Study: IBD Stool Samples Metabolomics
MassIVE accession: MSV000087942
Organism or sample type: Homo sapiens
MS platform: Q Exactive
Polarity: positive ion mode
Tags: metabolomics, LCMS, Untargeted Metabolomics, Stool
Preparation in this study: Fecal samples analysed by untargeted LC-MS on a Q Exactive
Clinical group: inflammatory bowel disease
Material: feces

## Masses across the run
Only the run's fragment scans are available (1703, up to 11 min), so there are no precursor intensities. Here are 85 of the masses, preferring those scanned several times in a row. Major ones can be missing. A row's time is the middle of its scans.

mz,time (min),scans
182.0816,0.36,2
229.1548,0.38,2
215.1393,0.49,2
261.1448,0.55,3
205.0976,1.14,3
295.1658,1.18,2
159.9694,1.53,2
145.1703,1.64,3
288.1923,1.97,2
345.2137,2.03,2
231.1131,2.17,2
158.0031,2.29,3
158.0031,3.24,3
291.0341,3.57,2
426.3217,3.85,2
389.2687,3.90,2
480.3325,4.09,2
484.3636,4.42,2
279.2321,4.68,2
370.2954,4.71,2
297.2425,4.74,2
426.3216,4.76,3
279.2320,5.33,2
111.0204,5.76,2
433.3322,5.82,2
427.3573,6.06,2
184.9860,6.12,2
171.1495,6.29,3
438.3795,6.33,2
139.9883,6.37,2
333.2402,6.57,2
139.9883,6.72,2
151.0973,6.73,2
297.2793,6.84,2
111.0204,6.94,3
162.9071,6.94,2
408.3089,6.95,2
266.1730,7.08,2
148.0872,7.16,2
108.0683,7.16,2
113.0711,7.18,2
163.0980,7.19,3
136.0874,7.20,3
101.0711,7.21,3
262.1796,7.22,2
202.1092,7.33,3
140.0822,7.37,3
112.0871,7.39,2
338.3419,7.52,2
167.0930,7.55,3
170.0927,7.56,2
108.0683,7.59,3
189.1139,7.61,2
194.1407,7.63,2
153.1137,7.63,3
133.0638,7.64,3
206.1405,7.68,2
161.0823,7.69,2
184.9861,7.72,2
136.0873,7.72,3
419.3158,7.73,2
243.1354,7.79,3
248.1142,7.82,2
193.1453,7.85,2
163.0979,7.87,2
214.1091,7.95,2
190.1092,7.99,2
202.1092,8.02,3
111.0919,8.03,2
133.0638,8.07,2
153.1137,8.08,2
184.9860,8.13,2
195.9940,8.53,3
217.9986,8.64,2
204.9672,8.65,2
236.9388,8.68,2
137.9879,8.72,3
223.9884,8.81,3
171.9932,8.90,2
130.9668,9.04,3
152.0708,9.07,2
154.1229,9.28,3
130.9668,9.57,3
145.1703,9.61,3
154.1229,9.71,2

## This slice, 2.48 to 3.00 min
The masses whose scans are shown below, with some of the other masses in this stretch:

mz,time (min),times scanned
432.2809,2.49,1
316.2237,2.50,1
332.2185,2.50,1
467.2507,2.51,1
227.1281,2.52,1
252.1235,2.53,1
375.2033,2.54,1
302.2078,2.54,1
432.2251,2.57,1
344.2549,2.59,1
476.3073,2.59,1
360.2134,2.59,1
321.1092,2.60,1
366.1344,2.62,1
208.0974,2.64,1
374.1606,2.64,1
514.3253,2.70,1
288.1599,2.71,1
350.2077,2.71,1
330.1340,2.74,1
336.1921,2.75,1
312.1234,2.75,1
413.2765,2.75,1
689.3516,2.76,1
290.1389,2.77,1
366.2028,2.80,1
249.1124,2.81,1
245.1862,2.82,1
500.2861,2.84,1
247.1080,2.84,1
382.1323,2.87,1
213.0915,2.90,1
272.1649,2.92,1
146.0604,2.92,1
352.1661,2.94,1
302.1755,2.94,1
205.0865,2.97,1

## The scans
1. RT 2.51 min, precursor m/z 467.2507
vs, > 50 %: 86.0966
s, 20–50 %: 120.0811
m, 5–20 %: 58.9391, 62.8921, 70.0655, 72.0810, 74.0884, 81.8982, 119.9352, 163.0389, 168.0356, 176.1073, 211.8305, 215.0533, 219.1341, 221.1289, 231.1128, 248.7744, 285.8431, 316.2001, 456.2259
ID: Ion C22H35N4O7+, likely [M+H]+ of C22H34N4O7; structure open. A better scan would help confirm this. (p = 0.93).
Ranked candidates for C22H34N4O7 [M+H]+:
CCC(C)C(NC(=O)C(NC(=O)C(N)Cc1ccccc1)C(C)O)C(=O)NC(CO)C(=O)O (in silico): 13%
other: 87%
Peak assignments:
231.1128 C13H15N2O2+
221.1289 C12H17N2O2+
219.1341 C9H19N2O4+
176.1073 C11H14NO+
163.0389 C9H7O3+
120.0811 C8H10N+
86.0966 C5H12N+
72.0810 C4H10N+
70.0655 C4H8N+

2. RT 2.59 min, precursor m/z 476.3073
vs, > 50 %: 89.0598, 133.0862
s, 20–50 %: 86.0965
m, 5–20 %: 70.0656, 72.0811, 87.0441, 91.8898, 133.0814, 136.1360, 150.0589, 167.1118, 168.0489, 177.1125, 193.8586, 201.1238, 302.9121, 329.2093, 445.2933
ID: Ion formula C20H46NO11+; adduct and structure open. (p = 0.93). Class: Organooxygen compounds.
Peak assignments:
177.1125 C8H17O4+
133.0862 C6H13O3+
89.0598 C4H9O2+
87.0441 C4H7O2+

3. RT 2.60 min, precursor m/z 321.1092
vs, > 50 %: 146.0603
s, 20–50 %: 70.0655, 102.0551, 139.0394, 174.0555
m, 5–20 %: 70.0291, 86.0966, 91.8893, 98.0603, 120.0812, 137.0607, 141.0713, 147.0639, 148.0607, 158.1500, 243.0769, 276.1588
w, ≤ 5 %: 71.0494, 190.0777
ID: Ion C15H17N2O6+, likely [M+H]+ of C15H16N2O6; structure open. (p = 0.93).
Ranked candidates for C15H16N2O6 [M+H]+:
COC(=O)CC(NC(=O)CC1C(=O)Nc2ccccc21)C(=O)O: 33%
other: 67%
Peak assignments:
243.0769 C13H11N2O3+ loss of C2H6O3
174.0555 C10H8NO2+
148.0607 C5H10NO4+
146.0603 C9H8NO+
139.0394 C7H7O3+
137.0607 C8H9O2+
120.0812 C8H10N+
102.0551 C4H8NO2+
98.0603 C5H8NO+
86.0966 C5H12N+
71.0494 C4H7O+
70.0655 C4H8N+
70.0291 C3H4NO+

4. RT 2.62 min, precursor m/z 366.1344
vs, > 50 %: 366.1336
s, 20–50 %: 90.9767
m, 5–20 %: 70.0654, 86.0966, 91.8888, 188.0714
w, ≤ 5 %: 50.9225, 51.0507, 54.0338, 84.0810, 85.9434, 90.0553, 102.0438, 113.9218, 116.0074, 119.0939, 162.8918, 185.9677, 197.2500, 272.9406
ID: By mass alone: 90.0553 C3H8NO2+, 86.0966 C5H12N+, 84.0810 C5H10N+, 70.0654 C4H8N+, 54.0338 C3H4N+.

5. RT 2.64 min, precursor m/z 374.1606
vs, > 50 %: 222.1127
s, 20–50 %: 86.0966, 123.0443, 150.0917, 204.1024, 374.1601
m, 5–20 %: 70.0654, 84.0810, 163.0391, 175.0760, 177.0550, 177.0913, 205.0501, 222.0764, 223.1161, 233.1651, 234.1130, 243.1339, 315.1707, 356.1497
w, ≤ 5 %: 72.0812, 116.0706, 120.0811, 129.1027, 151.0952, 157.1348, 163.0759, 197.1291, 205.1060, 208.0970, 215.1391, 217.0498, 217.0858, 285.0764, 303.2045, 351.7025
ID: Ion C20H24NO6+, likely [M+H]+ of C20H23NO6; structure open. (p = 0.92).
Peak assignments:
374.1601 C20H24NO6+ (precursor)
356.1497 C20H22NO5+ loss of H2O
285.0764 C16H13O5+ loss of C4H11NO
234.1130 C13H16NO3+
222.1127 C12H16NO3+
222.0764 C11H12NO4+
208.0970 C11H14NO3+
205.0501 C11H9O4+
204.1024 C12H14NO2+
177.0913 C11H13O2+
177.0550 C10H9O3+
175.0760 C11H11O2+
163.0391 C9H7O3+
150.0917 C9H12NO+
123.0443 C7H7O2+
116.0706 C5H10NO2+
86.0966 C5H12N+
84.0810 C5H10N+
70.0654 C4H8N+

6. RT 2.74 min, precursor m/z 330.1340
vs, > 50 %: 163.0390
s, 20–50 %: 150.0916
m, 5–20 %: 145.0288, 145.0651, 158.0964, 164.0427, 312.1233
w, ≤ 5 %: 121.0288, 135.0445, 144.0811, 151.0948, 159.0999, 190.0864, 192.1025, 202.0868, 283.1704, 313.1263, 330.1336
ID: Ion C18H20NO5+, likely [M+H]+ of C18H19NO5; structure open. (p = 0.95).
Ranked candidates for C18H19NO5 [M+H]+:
CN(CC(O)c1ccc(O)cc1)C(=O)C=Cc1ccc(O)c(O)c1 (in silico): 7%
CC(NC(=O)C=Cc1ccc(O)c(O)c1)C(O)c1ccc(O)cc1 (in silico): 6%
COc1ccc(C(O)CNC(=O)C=Cc2ccc(O)c(O)c2)cc1 (in silico): 4%
other: 83%
Peak assignments:
330.1336 C18H20NO5+ (precursor)
312.1233 C18H18NO4+ loss of H2O
163.0390 C9H7O3+
158.0964 C11H12N+
150.0916 C9H12NO+
145.0651 C10H9O+
145.0288 C9H5O2+

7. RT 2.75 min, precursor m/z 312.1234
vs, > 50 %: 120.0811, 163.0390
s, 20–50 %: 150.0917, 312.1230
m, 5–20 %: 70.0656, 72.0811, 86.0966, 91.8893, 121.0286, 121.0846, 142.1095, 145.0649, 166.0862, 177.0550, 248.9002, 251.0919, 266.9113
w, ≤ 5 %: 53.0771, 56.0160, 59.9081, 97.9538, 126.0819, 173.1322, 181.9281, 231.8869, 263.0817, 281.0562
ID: Appears at about the same time as scan 6, and together they fit one molecule, C18H19NO5, as [M+H]+ there and [M+H-H2O]+ here. The ion is then C18H18NO4+.
Peak assignments:
312.1230 C18H18NO4+ (precursor)
177.0550 C10H9O3+
166.0862 C9H12NO2+
163.0390 C9H7O3+
150.0917 C9H12NO+
145.0649 C10H9O+
121.0286 C7H5O2+
120.0811 C8H10N+
72.0811 C4H10N+
70.0656 C4H8N+

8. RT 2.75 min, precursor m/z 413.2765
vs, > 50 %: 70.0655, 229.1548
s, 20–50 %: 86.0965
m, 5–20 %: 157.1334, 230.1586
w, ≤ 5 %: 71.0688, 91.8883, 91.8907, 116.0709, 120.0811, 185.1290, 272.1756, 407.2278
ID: Ion C20H37N4O5+, likely [M+H]+ of C20H36N4O5; structure open. (p = 0.98).
Peak assignments:
229.1548 C11H21N2O3+
157.1334 C8H17N2O+
116.0709 C5H10NO2+
86.0965 C5H12N+
70.0655 C4H8N+

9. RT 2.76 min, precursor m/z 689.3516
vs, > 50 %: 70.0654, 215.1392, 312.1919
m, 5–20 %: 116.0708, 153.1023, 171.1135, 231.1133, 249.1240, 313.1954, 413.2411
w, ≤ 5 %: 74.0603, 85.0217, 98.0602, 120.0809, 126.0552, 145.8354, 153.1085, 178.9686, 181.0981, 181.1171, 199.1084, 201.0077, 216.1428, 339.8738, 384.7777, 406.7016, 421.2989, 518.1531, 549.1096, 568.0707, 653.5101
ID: Ion C33H49N6O10+, likely [M+H]+ of C33H48N6O10; structure open. (p = 0.97). Class: Polypeptides.
Ranked candidates for C33H48N6O10 [M+H]+:
CC(C)C(NC(=O)C1CCCN1C(=O)C1CCCN1C(=O)C(NC(=O)C(Cc1ccccc1)NC(=O)C(N)CCC(=O)O)C(C)O)C(=O)O (in silico): 21%
other: 79%
Peak assignments:
413.2411 C19H33N4O6+
312.1919 C15H26N3O4+
249.1240 C13H17N2O3+
231.1133 C13H15N2O2+
215.1392 C10H19N2O3+
171.1135 C8H15N2O2+
153.1023 C8H13N2O+
126.0552 C6H8NO2+
120.0809 C8H10N+
116.0708 C5H10NO2+
98.0602 C5H8NO+
70.0654 C4H8N+

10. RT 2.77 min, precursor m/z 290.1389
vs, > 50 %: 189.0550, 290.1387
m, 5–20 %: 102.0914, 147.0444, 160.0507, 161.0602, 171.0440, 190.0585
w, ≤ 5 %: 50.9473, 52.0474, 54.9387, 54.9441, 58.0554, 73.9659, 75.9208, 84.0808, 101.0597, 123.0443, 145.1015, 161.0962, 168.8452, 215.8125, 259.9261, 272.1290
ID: Ion formula C16H20NO4+; adduct and structure open. (p = 0.99).
Peak assignments:
290.1387 C16H20NO4+ (precursor)
189.0550 C11H9O3+
171.0440 C11H7O2+
161.0962 C11H13O+
161.0602 C10H9O2+
147.0444 C9H7O2+
145.1015 C11H13+
123.0443 C7H7O2+
102.0914 C5H12NO+
101.0597 C5H9O2+
84.0808 C5H10N+

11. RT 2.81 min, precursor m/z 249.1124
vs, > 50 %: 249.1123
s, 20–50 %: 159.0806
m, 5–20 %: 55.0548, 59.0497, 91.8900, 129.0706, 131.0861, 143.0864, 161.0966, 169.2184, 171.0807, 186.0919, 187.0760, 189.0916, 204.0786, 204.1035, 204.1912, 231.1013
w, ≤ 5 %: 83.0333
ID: Ion formula C14H17O4+; adduct and structure open. (p = 1.00).
Peak assignments:
249.1123 C14H17O4+ (precursor)
231.1013 C14H15O3+ loss of H2O
204.0786 C12H12O3+•
189.0916 C12H13O2+ loss of C2H4O2
187.0760 C12H11O2+ loss of C2H6O2
171.0807 C12H11O+ loss of C2H6O3
161.0966 C11H13O+ loss of C3H4O3
159.0806 C11H11O+ loss of C3H6O3
143.0864 C11H11+
131.0861 C10H11+
129.0706 C10H9+
59.0497 C3H7O+
55.0548 C4H7+

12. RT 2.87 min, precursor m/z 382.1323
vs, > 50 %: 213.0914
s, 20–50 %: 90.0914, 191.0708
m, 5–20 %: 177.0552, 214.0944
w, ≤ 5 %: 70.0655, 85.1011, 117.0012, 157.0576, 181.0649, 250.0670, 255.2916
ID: Ion C18H24NO6S+, likely [M+H]+ of C18H23NO6S; structure open. (p = 0.74).
Peak assignments:
213.0914 C14H13O2+
191.0708 C11H11O3+
177.0552 C10H9O3+
90.0914 C4H12NO+

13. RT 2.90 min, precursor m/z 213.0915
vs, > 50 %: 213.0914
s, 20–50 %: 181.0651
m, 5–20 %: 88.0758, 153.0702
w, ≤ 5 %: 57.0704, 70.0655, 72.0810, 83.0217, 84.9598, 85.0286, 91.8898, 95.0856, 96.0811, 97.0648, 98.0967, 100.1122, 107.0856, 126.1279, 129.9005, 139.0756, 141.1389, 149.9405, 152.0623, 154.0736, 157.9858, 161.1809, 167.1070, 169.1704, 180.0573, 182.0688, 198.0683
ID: Ion formula C14H13O2+; adduct and structure open. (p = 1.00).
Peak assignments:
213.0914 C14H13O2+ (precursor)
198.0683 C13H10O2+•
181.0651 C13H9O+ loss of CH4O
153.0702 C12H9+ loss of C2H4O2

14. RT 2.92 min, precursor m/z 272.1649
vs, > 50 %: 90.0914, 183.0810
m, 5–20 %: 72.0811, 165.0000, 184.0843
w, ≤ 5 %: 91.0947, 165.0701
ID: Ion C17H22NO2+, likely [M+H]+ of C17H21NO2; structure open. (p = 0.95).
Ranked candidates for C17H21NO2 [M+H]+:
CN(C)CCOC(c1ccccc1)c1ccccc1O (in silico): 17%
other: 83%
Peak assignments:
183.0810 C13H11O+ loss of C4H11NO
90.0914 C4H12NO+
72.0811 C4H10N+

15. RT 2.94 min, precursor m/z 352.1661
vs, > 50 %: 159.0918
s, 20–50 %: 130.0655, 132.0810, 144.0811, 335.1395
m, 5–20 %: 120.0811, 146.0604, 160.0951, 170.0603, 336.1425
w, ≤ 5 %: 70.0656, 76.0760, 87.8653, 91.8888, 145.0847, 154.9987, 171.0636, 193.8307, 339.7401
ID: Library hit: Trp-Phe; C20H21N3O3; [M+H]+; NC(Cc1c[nH]c2ccccc12)C(=O)NC(Cc1ccccc1)C(=O)O.
Peak assignments:
335.1395 C20H19N2O3+ loss of NH3
170.0603 C11H8NO+
159.0918 C10H11N2+ tryptophan immonium
146.0604 C9H8NO+
144.0811 C10H10N+
132.0810 C9H10N+ (*Cc1c[nH]c2ccccc12)
130.0655 C9H8N+ indolylmethyl (quinolinium)
120.0811 C8H10N+ phenylalanine immonium

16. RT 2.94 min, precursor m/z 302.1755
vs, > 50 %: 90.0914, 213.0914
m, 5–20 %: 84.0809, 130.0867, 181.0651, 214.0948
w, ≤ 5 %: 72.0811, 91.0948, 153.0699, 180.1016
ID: Ion C18H24NO3+, likely [M+H]+ of C18H23NO3; structure open. (p = 0.96).
Peak assignments:
213.0914 C14H13O2+ loss of C4H11NO
130.0867 C6H12NO2+
90.0914 C4H12NO+
84.0809 C5H10N+

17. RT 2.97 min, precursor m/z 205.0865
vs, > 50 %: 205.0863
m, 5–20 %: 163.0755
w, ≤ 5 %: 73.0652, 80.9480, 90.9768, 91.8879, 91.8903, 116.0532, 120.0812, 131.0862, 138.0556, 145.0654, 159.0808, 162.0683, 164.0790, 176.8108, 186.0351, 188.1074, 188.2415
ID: Losses from the precursor: C2H2O to 163.0755, C2H4O2 to 145.0654. Candidate ion formulas, none certain: C12H13O3+ 0.86. Assuming C12H13O3+: assigned ions: 163.0755 C10H11O2+, 159.0808 C11H11O+, 145.0654 C10H9O+, 131.0862 C10H11+, 73.0652 C4H9O+.

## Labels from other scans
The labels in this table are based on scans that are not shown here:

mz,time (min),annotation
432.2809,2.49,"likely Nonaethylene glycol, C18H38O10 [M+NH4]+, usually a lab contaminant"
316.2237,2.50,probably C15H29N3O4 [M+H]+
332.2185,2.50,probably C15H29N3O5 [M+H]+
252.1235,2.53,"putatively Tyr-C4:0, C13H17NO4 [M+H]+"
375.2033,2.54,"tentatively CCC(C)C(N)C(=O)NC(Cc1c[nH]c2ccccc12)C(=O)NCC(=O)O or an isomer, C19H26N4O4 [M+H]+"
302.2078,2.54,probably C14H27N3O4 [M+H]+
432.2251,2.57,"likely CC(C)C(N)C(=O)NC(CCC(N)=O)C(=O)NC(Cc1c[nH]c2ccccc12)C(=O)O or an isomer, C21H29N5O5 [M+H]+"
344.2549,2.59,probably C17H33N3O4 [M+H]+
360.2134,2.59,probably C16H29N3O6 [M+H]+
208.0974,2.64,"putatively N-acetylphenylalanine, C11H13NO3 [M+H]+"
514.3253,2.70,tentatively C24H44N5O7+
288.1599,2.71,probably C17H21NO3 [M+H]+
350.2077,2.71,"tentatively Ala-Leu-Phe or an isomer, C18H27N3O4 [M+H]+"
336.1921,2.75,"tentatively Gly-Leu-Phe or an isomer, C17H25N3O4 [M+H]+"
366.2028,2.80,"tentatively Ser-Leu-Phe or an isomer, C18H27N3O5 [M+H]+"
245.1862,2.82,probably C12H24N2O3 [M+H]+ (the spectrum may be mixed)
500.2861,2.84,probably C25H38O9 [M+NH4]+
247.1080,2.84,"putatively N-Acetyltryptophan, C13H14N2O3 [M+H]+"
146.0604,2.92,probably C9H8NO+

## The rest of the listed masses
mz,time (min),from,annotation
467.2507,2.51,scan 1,probably C22H34N4O7 [M+H]+
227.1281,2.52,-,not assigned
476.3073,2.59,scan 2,C20H46NO11+
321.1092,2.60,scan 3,probably C15H16N2O6 [M+H]+
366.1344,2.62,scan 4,not assigned
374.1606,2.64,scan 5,probably C20H23NO6 [M+H]+
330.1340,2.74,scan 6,probably C18H19NO5 [M+H]+
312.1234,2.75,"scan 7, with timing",probably [M+H-H2O]+ of the molecule that gives 330.1340 (C18H19NO5)
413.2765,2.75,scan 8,probably C20H36N4O5 [M+H]+
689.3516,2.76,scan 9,probably C33H48N6O10 [M+H]+
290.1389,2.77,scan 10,C16H20NO4+
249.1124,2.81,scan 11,C14H17O4+
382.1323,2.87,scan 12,probably C18H23NO6S [M+H]+
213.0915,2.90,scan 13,C14H13O2+
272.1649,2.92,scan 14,probably C17H21NO2 [M+H]+
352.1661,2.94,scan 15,"putatively Trp-Phe, C20H21N3O3 [M+H]+"
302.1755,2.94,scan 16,probably C18H23NO3 [M+H]+
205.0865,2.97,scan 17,not assigned

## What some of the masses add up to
- At 2.74 min, 2 masses probably come from one molecule, C18H19NO5: 330.1340 [M+H]+ and 312.1234 [M+H-H2O]+.